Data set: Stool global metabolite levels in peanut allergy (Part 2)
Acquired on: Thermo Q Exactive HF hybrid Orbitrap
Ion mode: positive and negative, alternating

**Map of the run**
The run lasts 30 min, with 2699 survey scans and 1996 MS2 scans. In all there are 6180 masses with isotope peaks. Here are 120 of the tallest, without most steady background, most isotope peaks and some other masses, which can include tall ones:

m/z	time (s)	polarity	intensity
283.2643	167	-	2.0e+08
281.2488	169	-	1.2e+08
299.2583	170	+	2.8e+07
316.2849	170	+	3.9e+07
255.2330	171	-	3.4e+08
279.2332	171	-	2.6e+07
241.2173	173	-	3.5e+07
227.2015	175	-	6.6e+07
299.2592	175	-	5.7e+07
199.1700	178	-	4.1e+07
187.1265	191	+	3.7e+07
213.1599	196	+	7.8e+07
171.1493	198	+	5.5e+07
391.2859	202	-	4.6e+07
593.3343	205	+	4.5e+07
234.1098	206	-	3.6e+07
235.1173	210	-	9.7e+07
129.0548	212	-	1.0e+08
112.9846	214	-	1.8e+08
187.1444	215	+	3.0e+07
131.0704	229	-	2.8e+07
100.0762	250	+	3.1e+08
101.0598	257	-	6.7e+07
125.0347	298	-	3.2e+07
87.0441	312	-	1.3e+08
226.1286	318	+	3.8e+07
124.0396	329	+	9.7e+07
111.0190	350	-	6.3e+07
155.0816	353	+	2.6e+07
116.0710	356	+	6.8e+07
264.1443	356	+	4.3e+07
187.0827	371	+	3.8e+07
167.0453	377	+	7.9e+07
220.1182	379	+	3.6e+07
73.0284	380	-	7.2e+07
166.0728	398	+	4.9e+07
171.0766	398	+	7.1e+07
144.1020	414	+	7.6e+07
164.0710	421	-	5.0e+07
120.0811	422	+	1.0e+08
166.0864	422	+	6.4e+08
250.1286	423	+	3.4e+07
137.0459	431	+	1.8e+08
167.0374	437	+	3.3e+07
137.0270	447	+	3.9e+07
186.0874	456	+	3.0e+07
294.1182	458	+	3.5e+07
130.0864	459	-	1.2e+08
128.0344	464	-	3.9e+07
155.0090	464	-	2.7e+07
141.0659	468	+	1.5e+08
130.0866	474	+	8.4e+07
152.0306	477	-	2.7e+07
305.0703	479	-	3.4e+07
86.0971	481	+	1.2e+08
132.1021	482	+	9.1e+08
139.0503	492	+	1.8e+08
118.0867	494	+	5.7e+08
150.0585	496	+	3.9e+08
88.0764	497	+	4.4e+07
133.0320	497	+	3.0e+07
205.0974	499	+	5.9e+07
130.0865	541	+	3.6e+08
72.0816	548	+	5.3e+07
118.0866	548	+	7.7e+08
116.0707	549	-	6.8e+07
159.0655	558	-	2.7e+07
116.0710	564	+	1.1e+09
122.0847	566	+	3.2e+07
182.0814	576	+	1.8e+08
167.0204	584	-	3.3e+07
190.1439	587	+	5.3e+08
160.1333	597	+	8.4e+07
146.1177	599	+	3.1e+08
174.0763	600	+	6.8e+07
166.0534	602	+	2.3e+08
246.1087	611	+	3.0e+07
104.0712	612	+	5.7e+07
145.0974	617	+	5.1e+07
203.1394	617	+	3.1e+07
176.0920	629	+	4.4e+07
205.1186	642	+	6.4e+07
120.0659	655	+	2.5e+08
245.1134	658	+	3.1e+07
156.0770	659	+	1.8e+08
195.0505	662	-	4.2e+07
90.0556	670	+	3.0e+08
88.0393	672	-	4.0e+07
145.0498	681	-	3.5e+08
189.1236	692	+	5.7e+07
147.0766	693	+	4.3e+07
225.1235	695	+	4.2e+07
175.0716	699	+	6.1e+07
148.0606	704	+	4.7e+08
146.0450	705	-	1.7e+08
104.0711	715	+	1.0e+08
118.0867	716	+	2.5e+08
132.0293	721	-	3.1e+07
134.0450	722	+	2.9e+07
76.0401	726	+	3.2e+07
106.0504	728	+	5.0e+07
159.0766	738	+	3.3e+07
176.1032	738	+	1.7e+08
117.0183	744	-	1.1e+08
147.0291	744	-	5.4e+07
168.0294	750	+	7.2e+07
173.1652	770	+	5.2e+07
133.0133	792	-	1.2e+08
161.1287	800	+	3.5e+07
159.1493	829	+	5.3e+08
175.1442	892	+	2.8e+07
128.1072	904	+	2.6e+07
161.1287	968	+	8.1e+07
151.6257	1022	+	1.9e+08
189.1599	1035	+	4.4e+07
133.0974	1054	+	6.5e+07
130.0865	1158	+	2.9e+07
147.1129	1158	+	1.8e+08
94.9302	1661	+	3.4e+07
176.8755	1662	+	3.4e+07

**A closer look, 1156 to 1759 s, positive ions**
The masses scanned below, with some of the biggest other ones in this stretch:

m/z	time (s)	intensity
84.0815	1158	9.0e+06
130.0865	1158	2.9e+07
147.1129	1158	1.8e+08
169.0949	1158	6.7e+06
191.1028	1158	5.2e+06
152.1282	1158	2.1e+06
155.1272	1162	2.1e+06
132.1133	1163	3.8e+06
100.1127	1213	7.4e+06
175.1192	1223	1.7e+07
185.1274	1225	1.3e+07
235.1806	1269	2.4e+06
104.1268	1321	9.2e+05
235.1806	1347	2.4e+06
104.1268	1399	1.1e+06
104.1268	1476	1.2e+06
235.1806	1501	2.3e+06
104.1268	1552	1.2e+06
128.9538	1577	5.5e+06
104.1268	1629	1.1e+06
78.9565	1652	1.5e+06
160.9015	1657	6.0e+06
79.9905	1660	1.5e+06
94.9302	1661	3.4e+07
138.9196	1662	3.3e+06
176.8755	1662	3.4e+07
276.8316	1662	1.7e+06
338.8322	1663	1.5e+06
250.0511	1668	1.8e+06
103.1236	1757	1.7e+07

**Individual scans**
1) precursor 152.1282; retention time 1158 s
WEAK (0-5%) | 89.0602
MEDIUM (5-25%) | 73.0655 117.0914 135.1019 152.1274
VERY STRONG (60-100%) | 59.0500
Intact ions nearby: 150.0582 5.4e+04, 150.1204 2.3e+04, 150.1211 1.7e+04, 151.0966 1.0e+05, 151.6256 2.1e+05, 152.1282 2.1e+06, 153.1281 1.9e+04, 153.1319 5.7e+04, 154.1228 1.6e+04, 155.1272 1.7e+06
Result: Likely formula C6H14O3 ([M+NH4]+, ion C6H18NO3+). Confidence 0.98. Class: Organooxygen compounds.
Peaks:
  59.0500 = C3H7O+
  73.0655 = C4H9O+
  117.0914 = C6H13O2+ (loss of H2O + NH3)
  135.1019 = C6H15O3+ (loss of NH3)
  152.1274 = C6H18NO3+ (precursor)

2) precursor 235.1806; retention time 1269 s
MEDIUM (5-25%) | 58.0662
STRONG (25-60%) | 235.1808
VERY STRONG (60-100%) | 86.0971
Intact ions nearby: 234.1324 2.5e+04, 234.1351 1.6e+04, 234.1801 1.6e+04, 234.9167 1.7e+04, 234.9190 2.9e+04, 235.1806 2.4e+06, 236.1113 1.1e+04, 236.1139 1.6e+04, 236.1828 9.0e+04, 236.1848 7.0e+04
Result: Likely formula C14H22N2O ([M+H]+, ion C14H23N2O+). Confidence 0.99.
Peaks:
  58.0662 = C3H8N+ (loss of C11H15NO)
  86.0971 = C5H12N+ (loss of C9H11NO)
  235.1808 = C14H23N2O+ (precursor)

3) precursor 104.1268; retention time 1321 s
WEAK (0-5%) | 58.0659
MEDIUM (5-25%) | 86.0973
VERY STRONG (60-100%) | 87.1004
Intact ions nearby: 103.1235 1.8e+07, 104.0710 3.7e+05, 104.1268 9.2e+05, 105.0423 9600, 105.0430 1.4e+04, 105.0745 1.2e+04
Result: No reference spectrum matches. No confident formula. Precursor loses NH3 to 87.1004.

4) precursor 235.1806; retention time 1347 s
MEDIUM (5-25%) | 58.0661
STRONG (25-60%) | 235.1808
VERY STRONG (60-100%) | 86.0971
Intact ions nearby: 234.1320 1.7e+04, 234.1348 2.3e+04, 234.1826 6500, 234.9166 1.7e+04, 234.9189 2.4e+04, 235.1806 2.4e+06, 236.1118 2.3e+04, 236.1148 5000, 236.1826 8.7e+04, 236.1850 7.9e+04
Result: Likely formula C14H22N2O ([M+H]+, ion C14H23N2O+). Confidence 0.99.
Peaks:
  58.0661 = C3H8N+ (loss of C11H15NO)
  86.0971 = C5H12N+ (loss of C9H11NO)
  235.1808 = C14H23N2O+ (precursor)

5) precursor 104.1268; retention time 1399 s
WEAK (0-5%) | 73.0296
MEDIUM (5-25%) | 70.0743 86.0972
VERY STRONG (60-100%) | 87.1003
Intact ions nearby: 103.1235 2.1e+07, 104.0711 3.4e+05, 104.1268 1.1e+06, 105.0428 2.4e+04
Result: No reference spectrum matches. No confident formula. Precursor loses NH3 to 87.1003.

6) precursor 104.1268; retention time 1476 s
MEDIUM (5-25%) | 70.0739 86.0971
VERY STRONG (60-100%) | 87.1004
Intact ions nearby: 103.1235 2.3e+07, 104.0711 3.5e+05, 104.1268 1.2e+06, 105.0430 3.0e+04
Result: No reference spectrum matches. No confident formula. Precursor loses NH3 to 87.1004.

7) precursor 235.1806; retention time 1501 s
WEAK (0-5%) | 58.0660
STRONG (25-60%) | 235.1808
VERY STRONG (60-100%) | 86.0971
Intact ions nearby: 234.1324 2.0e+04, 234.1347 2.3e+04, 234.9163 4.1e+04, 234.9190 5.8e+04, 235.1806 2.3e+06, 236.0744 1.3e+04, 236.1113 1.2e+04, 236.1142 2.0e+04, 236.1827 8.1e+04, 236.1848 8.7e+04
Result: Likely formula C14H22N2O ([M+H]+, ion C14H23N2O+). Confidence 0.99.
Peaks:
  58.0660 = C3H8N+ (loss of C11H15NO)
  86.0971 = C5H12N+ (loss of C9H11NO)
  235.1808 = C14H23N2O+ (precursor)

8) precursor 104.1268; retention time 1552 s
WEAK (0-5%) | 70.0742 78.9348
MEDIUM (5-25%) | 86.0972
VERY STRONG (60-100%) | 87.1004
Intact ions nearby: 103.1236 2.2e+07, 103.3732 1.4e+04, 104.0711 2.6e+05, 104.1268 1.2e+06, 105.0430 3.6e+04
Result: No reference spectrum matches. No confident formula. Precursor loses NH3 to 87.1004.

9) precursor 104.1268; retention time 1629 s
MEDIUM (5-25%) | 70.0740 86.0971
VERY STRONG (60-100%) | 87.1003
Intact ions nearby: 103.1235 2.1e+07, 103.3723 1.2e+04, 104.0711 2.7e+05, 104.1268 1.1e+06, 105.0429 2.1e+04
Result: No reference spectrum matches. No confident formula. Precursor loses NH3 to 87.1003.

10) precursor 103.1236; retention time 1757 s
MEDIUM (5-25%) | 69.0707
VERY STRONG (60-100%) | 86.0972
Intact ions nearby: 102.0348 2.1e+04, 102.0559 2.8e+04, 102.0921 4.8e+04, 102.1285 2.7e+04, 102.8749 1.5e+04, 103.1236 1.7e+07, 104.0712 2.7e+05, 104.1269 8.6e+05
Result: [M+H]+ of C5H14N2; a weak lead is Cadaverine, NCCCCCN or something close to it. Confidence 0.59. Class: Organonitrogen compounds.
Chance of each structure for C5H14N2 [M+H]+:
  Cadaverine, NCCCCCN, p=0.45
  not listed, p=0.55
Peaks:
  86.0972 = C5H12N+ (loss of NH3)

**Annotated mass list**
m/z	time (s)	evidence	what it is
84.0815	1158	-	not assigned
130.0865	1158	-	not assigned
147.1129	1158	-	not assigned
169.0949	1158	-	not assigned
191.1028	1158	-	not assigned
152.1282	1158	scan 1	probably C6H14O3 [M+NH4]+
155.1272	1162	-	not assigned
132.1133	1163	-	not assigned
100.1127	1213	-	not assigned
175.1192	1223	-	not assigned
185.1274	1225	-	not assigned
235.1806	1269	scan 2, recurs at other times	probably C14H22N2O [M+H]+ (perhaps background, or a peak's tail)
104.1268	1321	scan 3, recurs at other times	not assigned (perhaps background, or a peak's tail)
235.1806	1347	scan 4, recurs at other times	probably C14H22N2O [M+H]+ (perhaps background, or a peak's tail)
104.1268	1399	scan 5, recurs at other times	not assigned (perhaps background, or a peak's tail)
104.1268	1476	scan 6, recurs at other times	not assigned (perhaps background, or a peak's tail)
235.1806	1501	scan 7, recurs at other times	probably C14H22N2O [M+H]+ (perhaps background, or a peak's tail)
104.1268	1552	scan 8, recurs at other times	not assigned (perhaps background, or a peak's tail)
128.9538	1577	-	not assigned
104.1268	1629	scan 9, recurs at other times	not assigned (perhaps background, or a peak's tail)
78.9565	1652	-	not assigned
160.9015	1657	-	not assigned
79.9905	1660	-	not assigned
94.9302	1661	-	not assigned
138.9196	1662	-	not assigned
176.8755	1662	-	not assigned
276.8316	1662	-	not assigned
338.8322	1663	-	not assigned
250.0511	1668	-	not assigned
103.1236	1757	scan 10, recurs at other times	tentatively Cadaverine or an isomer, C5H14N2 [M+H]+ (perhaps background, or a peak's tail)